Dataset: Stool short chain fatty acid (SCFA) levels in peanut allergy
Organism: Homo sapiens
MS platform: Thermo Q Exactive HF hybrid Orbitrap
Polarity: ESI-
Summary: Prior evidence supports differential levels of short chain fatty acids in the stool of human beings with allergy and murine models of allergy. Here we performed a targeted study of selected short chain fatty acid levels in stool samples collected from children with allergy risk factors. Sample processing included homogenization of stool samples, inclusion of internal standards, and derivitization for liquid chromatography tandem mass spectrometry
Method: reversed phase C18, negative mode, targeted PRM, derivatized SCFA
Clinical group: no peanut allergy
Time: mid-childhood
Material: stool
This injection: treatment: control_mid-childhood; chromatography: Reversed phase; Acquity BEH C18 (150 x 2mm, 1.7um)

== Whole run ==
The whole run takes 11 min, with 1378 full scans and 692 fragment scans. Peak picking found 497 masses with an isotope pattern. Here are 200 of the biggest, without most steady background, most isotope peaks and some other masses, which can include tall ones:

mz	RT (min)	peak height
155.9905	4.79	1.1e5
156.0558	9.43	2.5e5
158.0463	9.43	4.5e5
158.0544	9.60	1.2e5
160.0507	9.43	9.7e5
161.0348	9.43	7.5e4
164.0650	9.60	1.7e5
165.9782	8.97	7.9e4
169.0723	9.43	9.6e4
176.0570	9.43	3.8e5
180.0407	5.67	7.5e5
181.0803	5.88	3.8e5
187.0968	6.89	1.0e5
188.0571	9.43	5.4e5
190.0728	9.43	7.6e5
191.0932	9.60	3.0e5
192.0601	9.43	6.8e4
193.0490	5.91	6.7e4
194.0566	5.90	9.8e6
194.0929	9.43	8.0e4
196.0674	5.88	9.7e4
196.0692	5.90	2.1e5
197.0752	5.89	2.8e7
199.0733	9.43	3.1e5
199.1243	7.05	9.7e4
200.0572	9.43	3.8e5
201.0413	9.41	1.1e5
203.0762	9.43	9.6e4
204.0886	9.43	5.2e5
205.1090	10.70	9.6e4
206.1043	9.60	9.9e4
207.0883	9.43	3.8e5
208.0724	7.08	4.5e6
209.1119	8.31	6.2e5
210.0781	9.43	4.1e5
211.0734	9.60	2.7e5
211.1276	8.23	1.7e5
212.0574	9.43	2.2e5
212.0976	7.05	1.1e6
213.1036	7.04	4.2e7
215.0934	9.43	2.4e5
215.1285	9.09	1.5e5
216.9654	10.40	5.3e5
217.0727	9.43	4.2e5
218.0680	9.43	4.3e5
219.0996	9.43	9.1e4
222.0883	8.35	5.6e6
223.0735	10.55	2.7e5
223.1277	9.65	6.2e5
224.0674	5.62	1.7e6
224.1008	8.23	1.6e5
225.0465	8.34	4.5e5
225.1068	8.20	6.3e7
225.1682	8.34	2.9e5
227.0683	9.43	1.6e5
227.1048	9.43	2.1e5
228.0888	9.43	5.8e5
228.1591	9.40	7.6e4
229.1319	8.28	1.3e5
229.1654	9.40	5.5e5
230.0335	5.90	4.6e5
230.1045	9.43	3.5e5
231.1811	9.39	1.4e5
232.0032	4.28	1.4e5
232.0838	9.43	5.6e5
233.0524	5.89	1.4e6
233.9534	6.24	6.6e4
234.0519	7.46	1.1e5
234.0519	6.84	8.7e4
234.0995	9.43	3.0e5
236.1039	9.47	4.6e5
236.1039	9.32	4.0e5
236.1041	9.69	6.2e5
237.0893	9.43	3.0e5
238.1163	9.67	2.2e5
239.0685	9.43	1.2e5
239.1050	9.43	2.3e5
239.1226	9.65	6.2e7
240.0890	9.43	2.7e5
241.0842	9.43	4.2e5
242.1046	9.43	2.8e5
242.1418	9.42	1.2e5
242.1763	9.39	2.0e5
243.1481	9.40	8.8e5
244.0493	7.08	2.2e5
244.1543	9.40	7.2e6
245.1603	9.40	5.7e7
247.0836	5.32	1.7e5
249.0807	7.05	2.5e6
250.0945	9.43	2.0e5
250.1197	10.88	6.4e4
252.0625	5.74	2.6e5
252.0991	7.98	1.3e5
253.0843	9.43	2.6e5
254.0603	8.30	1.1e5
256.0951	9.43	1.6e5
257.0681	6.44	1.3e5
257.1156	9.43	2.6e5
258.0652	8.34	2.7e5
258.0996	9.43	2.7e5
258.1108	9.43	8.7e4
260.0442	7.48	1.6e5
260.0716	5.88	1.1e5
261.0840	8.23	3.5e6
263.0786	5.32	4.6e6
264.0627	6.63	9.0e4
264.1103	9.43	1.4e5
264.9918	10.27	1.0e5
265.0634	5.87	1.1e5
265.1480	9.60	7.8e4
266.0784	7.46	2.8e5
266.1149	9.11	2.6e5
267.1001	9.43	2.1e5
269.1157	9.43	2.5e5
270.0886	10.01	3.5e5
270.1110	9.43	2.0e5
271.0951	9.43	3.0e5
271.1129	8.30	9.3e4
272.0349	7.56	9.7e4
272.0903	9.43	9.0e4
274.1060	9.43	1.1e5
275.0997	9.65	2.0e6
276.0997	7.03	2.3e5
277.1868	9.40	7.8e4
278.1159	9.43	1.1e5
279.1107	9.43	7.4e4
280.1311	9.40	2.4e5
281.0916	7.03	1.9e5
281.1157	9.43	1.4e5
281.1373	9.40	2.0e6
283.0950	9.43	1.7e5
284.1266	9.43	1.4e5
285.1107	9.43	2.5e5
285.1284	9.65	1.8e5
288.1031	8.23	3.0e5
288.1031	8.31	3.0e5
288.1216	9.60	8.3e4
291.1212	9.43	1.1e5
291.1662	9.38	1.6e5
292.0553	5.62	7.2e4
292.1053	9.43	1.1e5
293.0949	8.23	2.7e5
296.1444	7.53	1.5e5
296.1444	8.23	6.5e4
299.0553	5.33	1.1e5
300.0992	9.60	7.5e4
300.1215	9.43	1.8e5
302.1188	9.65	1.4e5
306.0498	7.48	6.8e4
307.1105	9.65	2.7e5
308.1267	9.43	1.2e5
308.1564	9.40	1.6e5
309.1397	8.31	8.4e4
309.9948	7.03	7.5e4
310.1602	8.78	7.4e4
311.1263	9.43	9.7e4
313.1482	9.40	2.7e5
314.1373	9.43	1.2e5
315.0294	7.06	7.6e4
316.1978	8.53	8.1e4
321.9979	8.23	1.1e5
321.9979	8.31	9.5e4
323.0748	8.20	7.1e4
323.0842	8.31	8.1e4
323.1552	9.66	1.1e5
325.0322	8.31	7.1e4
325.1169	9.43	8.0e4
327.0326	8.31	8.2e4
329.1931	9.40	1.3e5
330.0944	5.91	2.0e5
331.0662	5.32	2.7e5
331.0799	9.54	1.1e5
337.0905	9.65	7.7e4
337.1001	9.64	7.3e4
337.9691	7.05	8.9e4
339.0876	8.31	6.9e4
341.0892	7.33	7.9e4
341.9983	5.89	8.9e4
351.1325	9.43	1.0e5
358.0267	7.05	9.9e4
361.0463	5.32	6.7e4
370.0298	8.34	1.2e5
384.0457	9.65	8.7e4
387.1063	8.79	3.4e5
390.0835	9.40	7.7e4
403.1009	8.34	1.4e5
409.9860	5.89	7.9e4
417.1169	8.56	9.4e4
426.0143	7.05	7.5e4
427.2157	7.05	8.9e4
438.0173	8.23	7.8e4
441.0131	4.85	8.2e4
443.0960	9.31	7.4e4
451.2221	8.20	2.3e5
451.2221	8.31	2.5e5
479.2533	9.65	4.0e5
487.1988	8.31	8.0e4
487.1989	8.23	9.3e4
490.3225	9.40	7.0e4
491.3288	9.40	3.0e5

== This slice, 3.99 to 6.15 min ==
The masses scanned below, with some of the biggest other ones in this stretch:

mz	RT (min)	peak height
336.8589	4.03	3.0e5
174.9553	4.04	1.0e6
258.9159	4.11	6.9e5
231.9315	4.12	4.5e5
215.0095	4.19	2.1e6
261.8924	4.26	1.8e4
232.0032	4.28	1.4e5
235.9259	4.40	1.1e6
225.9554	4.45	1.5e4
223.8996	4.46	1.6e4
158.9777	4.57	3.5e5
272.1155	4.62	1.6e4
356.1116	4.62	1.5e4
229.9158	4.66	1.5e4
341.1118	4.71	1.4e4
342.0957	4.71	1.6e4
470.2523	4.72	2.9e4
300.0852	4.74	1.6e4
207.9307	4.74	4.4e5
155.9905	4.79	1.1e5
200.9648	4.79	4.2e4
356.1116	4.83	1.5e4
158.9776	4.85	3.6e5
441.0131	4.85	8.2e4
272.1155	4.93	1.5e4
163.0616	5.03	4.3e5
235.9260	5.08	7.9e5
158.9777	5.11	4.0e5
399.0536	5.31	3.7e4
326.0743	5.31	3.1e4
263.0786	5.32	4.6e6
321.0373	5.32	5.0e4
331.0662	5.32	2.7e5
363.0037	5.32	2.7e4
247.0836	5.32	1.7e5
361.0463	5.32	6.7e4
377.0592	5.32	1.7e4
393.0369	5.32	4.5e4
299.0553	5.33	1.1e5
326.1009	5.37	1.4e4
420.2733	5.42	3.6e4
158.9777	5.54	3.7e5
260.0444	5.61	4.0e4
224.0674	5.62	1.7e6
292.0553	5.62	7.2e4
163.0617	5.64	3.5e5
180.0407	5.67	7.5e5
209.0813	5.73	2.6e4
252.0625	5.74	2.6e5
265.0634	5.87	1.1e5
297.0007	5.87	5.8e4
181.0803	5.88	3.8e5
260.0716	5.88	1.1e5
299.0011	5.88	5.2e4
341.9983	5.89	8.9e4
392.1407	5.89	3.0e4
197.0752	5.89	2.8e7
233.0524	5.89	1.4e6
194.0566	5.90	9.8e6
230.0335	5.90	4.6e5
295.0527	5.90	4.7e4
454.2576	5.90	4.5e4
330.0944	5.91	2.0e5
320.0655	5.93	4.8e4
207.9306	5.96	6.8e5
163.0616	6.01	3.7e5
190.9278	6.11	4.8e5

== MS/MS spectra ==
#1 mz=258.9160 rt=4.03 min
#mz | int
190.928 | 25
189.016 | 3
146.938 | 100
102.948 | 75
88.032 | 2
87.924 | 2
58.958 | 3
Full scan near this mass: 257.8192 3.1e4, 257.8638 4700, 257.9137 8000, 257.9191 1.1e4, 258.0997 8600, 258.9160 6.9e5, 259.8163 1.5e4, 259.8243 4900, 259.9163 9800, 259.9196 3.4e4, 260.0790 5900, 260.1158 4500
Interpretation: Likely inorganic or metal-containing ion. Estimated probability 0.80.

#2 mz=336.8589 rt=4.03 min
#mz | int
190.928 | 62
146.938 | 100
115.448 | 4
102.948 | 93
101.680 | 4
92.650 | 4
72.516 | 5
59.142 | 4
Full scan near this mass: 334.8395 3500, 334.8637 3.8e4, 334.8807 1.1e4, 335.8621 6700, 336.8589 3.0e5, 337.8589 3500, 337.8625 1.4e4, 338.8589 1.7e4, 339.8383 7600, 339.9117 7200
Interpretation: Likely inorganic or metal-containing ion. Estimated probability 0.80.

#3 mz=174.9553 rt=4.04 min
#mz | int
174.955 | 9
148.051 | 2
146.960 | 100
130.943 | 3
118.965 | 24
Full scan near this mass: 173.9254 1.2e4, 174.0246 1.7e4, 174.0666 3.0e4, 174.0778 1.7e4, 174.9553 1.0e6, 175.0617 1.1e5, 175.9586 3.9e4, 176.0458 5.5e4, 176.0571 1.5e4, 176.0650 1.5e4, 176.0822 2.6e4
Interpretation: Likely inorganic or metal-containing ion. Estimated probability 0.80.

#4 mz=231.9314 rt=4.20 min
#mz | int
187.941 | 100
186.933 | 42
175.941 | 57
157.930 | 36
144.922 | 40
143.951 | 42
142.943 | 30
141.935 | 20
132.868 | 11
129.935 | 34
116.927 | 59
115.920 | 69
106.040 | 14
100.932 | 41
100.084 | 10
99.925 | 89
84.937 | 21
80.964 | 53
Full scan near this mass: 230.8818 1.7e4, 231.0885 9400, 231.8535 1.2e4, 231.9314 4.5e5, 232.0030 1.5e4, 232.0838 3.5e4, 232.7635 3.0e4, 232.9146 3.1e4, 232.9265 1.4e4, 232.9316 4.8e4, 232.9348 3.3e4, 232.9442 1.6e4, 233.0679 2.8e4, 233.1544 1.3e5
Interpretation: Likely inorganic or metal-containing ion. Estimated probability 0.80.

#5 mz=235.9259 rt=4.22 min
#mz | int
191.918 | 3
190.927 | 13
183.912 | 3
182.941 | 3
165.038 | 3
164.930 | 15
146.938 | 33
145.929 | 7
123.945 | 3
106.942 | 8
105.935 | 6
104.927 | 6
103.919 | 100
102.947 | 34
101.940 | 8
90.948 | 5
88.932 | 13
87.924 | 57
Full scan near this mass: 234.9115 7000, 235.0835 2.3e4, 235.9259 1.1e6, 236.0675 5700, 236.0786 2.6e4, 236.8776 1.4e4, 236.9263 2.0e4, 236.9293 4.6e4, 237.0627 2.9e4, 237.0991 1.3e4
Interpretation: Likely inorganic or metal-containing ion. Estimated probability 0.80.

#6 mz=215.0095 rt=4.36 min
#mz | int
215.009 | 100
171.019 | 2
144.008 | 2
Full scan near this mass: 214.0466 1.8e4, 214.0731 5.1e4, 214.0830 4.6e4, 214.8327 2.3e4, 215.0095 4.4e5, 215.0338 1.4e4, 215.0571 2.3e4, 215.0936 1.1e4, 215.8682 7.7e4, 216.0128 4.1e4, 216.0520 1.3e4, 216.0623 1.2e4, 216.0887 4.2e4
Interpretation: C10H3N2O4-; most likely C10H4N2O4 as [M-H]-. No structure assigned. Estimated probability 0.96.
Ranked candidates for C10H4N2O4 [M-H]-: 0.49 pyrrolo[3,4-f]isoindole-1,3,5,7-tetrone, O=c1[nH]c(=O)c2cc3c(=O)[nH]c(=O)c3cc12; 0.11 pyrrolo[3,4-e]isoindole-1,3,6,8-tetrone, O=c1[nH]c(=O)c2c1ccc1c(=O)[nH]c(=O)c12; 0.04 3,5-diiminofuro[3,4-f][2]benzofuran-1,7-dione, N=c1oc(=O)c2cc3c(=O)oc(=N)c3cc12; 0.36 none of these

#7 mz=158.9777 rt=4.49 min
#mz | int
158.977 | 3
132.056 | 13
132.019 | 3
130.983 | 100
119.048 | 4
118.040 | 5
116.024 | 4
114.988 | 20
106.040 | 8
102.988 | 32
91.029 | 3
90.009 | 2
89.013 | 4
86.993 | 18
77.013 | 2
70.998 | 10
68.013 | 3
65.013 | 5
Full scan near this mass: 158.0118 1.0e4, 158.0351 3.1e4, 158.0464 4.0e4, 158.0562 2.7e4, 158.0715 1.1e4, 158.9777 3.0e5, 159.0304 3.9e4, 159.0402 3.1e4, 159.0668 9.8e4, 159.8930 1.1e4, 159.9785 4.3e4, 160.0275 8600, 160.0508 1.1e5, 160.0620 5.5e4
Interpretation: Likely magnesium adduct ion: MgC2N4O2Na-. Estimated probability 0.54.

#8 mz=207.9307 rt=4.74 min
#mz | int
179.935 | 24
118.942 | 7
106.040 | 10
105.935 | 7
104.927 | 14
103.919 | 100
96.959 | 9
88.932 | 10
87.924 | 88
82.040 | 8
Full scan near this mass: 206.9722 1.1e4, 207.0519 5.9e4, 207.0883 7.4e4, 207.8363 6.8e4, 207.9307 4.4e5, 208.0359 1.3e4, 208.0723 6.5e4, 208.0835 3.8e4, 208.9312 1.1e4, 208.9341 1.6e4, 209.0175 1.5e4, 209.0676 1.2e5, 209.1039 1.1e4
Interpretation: Likely inorganic or metal-containing ion. Estimated probability 0.80.

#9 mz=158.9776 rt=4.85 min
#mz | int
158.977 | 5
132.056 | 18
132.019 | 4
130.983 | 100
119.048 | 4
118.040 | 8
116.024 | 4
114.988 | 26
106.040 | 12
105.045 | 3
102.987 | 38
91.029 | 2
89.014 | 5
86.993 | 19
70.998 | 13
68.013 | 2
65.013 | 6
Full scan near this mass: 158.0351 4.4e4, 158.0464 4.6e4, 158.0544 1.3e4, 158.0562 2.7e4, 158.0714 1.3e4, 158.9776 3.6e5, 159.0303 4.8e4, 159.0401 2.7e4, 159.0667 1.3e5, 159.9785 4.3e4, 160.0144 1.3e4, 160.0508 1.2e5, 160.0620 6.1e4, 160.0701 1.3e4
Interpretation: Likely magnesium adduct ion: MgC2N4O2Na-. Estimated probability 0.54.

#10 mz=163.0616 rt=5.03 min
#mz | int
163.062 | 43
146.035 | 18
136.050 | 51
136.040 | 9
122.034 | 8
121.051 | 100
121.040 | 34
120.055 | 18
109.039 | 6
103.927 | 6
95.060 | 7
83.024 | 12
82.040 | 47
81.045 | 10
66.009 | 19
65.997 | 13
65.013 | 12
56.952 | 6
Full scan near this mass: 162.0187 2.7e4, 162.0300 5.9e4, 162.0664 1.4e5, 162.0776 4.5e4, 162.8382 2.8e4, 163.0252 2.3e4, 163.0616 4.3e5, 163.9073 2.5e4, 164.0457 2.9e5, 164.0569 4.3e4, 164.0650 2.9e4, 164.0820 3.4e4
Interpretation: Best ion formula, uncertain: C7H7N4O-. This spectrum alone may not be enough to confirm it. Estimated probability 0.61.
Peak formulas, by exact mass: 65.997 C3NO- (C4H7N3 lost); 81.045 C4H5N2- (C3H2N2O lost); 82.040 C3H4N3- (C4H3NO lost); 83.024 C3H3N2O- (C4H4N2 lost); 95.060 C5H7N2- (C2N2O lost); 120.055 C6H6N3- (HNCO lost); 121.040 C6H5N2O- (CH2N2 lost); 121.051 C5H5N4- (C2H2O lost); 136.050 C6H6N3O- (HCN lost); 146.035 C7H4N3O- (NH3 lost); 163.062 C7H7N4O- precursor

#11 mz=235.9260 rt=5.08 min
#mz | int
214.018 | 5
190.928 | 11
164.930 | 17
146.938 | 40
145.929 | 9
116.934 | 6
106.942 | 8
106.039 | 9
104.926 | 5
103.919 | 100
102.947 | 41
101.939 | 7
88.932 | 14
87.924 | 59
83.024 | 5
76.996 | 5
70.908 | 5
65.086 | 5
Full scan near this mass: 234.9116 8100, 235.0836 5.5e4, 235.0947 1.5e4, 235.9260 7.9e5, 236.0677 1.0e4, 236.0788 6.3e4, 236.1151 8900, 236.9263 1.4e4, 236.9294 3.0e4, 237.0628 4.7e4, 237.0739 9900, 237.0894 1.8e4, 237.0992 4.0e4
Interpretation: Likely inorganic or metal-containing ion. Estimated probability 0.80.

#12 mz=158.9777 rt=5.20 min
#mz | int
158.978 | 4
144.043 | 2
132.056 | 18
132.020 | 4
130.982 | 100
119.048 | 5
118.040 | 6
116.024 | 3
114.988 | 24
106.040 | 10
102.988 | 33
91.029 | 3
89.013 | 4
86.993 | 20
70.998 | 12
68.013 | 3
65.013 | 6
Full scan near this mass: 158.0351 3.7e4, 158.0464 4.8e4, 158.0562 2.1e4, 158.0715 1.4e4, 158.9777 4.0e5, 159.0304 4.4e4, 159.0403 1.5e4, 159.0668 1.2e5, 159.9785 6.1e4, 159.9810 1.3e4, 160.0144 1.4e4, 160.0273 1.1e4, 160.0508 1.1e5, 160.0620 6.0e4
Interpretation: Likely magnesium adduct ion: MgC2N4O2Na-. Estimated probability 0.54.

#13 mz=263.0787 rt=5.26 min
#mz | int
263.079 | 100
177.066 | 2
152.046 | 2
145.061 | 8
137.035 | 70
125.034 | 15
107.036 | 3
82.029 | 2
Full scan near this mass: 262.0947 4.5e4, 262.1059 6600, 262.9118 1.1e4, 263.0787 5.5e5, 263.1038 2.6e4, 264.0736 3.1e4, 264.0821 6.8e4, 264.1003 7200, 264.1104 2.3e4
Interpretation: Best ion formula, uncertain: C11H11N4O4-. Estimated probability 0.85.
Peak formulas, by exact mass: 107.036 C4H3N4-; 125.034 C5H5N2O2-; 137.035 C6H5N2O2-; 263.079 C11H11N4O4- precursor

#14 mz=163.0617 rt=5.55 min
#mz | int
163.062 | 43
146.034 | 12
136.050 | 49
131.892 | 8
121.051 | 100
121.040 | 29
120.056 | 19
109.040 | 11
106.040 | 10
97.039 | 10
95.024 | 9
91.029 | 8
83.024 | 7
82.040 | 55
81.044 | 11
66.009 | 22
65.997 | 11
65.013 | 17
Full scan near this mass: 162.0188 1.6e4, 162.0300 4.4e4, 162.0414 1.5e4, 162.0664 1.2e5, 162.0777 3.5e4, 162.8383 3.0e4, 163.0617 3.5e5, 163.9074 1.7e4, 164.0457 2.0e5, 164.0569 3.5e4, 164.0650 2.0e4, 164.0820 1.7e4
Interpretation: Best ion formula, uncertain: C7H7N4O-. This spectrum alone may not be enough to confirm it. Estimated probability 0.69.
Peak formulas, by exact mass: 65.013 C3HN2- (C4H6N2O lost); 65.997 C3NO- (C4H7N3 lost); 82.040 C3H4N3- (C4H3NO lost); 83.024 C3H3N2O- (C4H4N2 lost); 95.024 C4H3N2O- (C3H4N2 lost); 97.039 C4H5N2O- (C3H2N2 lost); 106.040 C5H4N3- (C2H3NO lost); 109.040 C5H5N2O- (C2H2N2 lost); 120.056 C6H6N3- (HNCO lost); 121.040 C6H5N2O- (CH2N2 lost); 121.051 C5H5N4- (C2H2O lost); 136.050 C6H6N3O- (HCN lost); 163.062 C7H7N4O- precursor

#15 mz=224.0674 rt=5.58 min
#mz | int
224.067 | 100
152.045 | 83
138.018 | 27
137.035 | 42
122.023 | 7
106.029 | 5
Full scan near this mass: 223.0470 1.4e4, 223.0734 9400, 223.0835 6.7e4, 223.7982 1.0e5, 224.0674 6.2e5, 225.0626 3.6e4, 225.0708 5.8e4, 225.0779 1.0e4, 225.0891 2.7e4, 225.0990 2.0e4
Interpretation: The ion is C9H10N3O4-. Estimated probability 1.00. Class: Benzene and substituted derivatives.
Peak formulas, by exact mass: 106.029 C6H4NO-; 122.023 C6H4NO2-; 137.035 C6H5N2O2- (C3H5NO2 lost); 138.018 C6H4NO3- (C3H6N2O lost); 152.045 C6H6N3O2- (C3H4O2 lost); 224.067 C9H10N3O4- precursor

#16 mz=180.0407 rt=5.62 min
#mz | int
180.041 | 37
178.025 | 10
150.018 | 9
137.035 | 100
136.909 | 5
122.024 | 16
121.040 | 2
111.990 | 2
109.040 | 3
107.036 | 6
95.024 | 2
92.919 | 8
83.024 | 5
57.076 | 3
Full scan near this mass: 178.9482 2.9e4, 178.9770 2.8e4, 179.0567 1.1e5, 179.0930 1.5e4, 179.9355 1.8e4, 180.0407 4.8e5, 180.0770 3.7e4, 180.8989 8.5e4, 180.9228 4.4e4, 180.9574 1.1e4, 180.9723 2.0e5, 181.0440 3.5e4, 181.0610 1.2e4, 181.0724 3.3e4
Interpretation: C7H6N3O3-; most likely C7H7N3O3 as [M-H]-. No structure assigned. Estimated probability 0.76. Class: Benzene and substituted derivatives.
Ranked candidates for C7H7N3O3 [M-H]-: 0.23 N-(4-nitroanilino)formamide, O=CNNc1ccc([N+](=O)[O-])cc1; 0.05 2-hydrazinyl-5-nitrobenzaldehyde, NNc1ccc([N+](=O)[O-])cc1C=O; 0.72 none of these
Peak formulas, by exact mass: 83.024 C3H3N2O- (C4H3NO2 lost); 122.024 C6H4NO2- (CH2N2O lost); 137.035 C6H5N2O2- (HNCO lost); 180.041 C7H6N3O3- precursor

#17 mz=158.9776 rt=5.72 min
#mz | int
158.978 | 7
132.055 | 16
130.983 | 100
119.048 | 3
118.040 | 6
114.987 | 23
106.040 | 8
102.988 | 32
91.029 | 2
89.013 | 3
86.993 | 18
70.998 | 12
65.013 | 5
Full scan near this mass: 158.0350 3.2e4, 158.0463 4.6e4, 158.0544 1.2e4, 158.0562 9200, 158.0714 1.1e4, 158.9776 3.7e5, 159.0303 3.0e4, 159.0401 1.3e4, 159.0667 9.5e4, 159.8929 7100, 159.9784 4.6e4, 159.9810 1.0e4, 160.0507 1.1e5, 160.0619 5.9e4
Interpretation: Likely magnesium adduct ion: MgC2N4O2Na-. Estimated probability 0.54.

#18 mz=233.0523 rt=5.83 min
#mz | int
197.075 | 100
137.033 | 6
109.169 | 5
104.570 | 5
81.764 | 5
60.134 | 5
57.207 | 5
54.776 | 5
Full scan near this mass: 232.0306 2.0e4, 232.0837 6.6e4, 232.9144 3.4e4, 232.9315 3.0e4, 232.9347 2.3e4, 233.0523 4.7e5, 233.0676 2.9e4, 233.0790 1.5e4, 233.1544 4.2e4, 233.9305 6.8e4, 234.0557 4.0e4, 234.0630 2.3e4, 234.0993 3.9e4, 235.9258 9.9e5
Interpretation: Best ion formula, uncertain: C9H14ClN2OS-. A better scan would help confirm this. Estimated probability 0.83.
Peak formulas, by exact mass: 197.075 C9H13N2OS- (HCl lost)

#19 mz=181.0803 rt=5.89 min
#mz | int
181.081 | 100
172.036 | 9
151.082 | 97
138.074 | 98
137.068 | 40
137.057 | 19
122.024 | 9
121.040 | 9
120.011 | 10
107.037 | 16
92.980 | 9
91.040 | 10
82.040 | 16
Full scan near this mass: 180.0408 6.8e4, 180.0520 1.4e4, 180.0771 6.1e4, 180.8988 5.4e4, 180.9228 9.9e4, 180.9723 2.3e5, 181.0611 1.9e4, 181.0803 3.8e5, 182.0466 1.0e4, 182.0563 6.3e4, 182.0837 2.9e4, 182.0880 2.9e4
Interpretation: Neutral losses: HNCO to 138.074. Formula: undetermined. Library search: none. The spectrum may be mixed.

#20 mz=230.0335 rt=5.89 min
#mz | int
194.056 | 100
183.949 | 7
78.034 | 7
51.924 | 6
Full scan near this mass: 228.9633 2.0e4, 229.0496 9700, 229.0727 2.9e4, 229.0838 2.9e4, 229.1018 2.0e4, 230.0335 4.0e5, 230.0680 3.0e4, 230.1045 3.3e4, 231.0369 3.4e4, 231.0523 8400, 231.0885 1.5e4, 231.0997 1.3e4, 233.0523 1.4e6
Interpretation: C8H9ClN3O3-; most likely C8H10ClN3O3 as [M-H]-. No structure assigned. Estimated probability 0.90.
Peak formulas, by exact mass: 194.056 C8H8N3O3- (HCl lost)

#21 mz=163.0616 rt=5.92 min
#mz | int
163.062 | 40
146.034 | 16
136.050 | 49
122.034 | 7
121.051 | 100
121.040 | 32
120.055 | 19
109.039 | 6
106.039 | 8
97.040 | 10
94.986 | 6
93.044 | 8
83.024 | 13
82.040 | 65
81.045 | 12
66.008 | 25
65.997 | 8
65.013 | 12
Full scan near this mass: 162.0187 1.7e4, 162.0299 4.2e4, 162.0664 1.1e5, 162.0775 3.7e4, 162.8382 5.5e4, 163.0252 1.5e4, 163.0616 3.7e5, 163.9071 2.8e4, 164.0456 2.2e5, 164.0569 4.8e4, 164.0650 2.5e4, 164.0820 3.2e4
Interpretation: Neutral losses: NH3 to 146.034, HCN to 136.050, C2H2O to 121.051, HNCO to 120.055. Fragments with one fitting formula: 121.051 C4H9O4-. Formula: undetermined. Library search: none.

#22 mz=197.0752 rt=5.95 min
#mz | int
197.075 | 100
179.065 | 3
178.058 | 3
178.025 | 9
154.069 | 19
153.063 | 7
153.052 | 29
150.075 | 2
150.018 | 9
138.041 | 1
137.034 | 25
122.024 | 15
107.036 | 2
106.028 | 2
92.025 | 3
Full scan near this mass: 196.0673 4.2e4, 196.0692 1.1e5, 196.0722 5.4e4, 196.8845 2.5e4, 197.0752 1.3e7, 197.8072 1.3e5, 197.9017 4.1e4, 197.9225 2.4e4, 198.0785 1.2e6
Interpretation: Appears at about the same time as scan 18, and together they fit one molecule, C9H14N2OS, as [M+Cl]- there and [M-H]- here. Without that clue: Neutral losses: HNCO to 154.069. Formula: undetermined. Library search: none.

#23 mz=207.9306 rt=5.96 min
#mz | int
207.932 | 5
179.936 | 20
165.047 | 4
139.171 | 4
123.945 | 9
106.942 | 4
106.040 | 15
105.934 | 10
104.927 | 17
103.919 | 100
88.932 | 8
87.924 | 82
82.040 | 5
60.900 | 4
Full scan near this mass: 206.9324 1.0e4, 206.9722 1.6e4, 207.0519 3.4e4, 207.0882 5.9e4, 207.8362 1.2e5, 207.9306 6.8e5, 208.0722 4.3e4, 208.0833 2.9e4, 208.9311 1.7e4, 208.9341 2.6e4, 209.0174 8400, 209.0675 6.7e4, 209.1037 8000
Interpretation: Likely inorganic or metal-containing ion. Estimated probability 0.80.

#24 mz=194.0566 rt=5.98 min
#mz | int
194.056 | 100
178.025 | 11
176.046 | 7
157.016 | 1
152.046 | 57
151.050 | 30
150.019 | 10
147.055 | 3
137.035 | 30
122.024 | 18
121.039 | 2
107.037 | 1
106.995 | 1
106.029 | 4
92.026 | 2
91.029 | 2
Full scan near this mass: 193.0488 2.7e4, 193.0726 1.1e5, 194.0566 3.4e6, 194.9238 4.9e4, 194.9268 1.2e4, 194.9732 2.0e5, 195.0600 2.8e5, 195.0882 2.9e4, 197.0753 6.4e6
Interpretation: Tentatively N'-(4-nitrophenyl)acetohydrazide, CC(=O)NNc1ccc([N+](=O)[O-])cc1 or a related isomer (C8H9N3O3, [M-H]-). Estimated probability 0.51.
Ranked candidates for C8H9N3O3 [M-H]-: 0.33 N'-(4-nitrophenyl)acetohydrazide, CC(=O)NNc1ccc([N+](=O)[O-])cc1; 0.67 none of these
Peak formulas, by exact mass: 106.029 C6H4NO- (C2H4N2O2 lost); 122.024 C6H4NO2- (C2H4N2O lost); 137.035 C6H5N2O2- (C2H3NO lost); 150.019 C7H4NO3- (CH4N2 lost); 151.050 C7H7N2O2- (HNCO lost); 152.046 C6H6N3O2- (C2H2O lost); 176.046 C8H6N3O2- (H2O lost); 178.025 C7H4N3O3- (CH4 lost); 194.056 C8H8N3O3- precursor

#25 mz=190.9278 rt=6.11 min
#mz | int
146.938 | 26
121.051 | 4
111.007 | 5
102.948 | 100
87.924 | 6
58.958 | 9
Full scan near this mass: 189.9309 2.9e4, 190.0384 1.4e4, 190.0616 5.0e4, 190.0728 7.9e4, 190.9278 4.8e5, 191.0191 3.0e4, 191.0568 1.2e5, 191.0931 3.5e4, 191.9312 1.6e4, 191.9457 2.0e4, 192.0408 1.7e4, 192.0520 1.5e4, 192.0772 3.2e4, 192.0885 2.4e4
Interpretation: Likely inorganic or metal-containing ion. Estimated probability 0.80.

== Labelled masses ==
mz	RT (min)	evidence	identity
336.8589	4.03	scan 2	probably an inorganic or metal-containing ion
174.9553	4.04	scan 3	probably an inorganic or metal-containing ion
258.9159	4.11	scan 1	probably an inorganic or metal-containing ion
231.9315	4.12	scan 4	probably an inorganic or metal-containing ion
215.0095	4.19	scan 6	probably C10H4N2O4 [M-H]-
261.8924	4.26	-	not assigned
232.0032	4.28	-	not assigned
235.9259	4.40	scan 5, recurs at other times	probably an inorganic or metal-containing ion (perhaps background, or a peak's tail)
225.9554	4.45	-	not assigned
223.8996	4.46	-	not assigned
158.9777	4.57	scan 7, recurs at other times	probably a magnesium adduct ion (perhaps background, or a peak's tail)
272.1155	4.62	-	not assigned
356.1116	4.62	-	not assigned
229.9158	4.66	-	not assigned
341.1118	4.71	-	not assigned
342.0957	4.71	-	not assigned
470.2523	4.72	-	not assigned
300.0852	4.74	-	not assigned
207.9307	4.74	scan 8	probably an inorganic or metal-containing ion
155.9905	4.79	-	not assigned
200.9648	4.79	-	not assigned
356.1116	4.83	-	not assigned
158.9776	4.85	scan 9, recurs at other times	probably a magnesium adduct ion (perhaps background, or a peak's tail)
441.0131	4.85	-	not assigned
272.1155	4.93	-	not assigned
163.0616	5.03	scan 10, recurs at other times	tentatively C7H7N4O- (perhaps background, or a peak's tail)
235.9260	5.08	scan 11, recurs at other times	probably an inorganic or metal-containing ion (perhaps background, or a peak's tail)
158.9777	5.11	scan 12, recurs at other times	probably a magnesium adduct ion (perhaps background, or a peak's tail)
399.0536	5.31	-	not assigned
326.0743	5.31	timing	probably [M+NO3]- of the molecule that gives 263.0786 (tentatively C11H12N4O4)
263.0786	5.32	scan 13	tentatively C11H11N4O4-, which with 299.0553, 326.0743 and 331.0662 fits [M-H]- of C11H12N4O4
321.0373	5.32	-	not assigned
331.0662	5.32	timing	probably [M-H+HCOONa]- of the molecule that gives 263.0786 (tentatively C11H12N4O4)
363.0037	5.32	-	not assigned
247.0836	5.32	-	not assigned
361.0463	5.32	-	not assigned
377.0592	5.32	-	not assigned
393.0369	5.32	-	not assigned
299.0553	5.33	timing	probably [M+Cl]- of the molecule that gives 263.0786 (tentatively C11H12N4O4)
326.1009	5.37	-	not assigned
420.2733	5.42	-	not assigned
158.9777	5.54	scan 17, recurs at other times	probably a magnesium adduct ion (perhaps background, or a peak's tail)
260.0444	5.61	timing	probably [M+Cl]- of the molecule that gives 224.0674 (C9H11N3O4)
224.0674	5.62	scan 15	C9H10N3O4-, which with 260.0444 and 292.0553 fits [M-H]- of C9H11N3O4
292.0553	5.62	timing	probably [M-H+HCOONa]- of the molecule that gives 224.0674 (C9H11N3O4)
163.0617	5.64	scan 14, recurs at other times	tentatively C7H7N4O- (perhaps background, or a peak's tail)
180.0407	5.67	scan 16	probably C7H7N3O3 [M-H]-
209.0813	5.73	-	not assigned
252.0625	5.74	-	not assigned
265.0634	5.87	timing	probably [M-H+HCOONa]- of the molecule that gives 233.0524 (tentatively C9H14N2OS)
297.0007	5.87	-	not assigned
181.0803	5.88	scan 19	not assigned
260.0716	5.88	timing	probably [M+NO3]- of the molecule that gives 233.0524 (tentatively C9H14N2OS)
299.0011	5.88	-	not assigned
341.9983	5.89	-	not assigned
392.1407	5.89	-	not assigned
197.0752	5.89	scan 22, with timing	probably [M-H]- of the molecule that gives 233.0524 (tentatively C9H14N2OS)
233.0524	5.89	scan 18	tentatively C9H14ClN2OS-, which with 197.0752, 260.0716 and 265.0634 fits [M+Cl]- of C9H14N2OS
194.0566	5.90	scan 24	tentatively N'-(4-nitrophenyl)acetohydrazide or an isomer, C8H9N3O3 [M-H]-
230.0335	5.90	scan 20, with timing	probably [M+Cl]- of the molecule that gives 194.0566 (tentatively N'-(4-nitrophenyl)acetohydrazide or an isomer)
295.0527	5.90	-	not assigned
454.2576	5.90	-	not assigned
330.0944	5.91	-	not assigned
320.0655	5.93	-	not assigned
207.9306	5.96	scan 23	probably an inorganic or metal-containing ion
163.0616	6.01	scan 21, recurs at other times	not assigned (perhaps background, or a peak's tail)
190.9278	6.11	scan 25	probably an inorganic or metal-containing ion

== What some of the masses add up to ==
- At 5.32 min, 4 masses probably come from one molecule, C11H12N4O4: 263.0786 [M-H]-, 299.0553 [M+Cl]-, 326.0743 [M+NO3]- and 331.0662 [M-H+HCOONa]-.
- At 5.62 min, 3 masses probably come from one molecule, C9H11N3O4: 224.0674 [M-H]-, 260.0444 [M+Cl]- and 292.0553 [M-H+HCOONa]-.
- At 5.89 min, 4 masses probably come from one molecule, C9H14N2OS: 233.0524 [M+Cl]-, 197.0752 [M-H]-, 260.0716 [M+NO3]- and 265.0634 [M-H+HCOONa]-.
- At 5.90 min, 2 masses probably come from one molecule, tentatively N'-(4-nitrophenyl)acetohydrazide or an isomer (C8H9N3O3): 194.0566 [M-H]- and 230.0335 [M+Cl]-.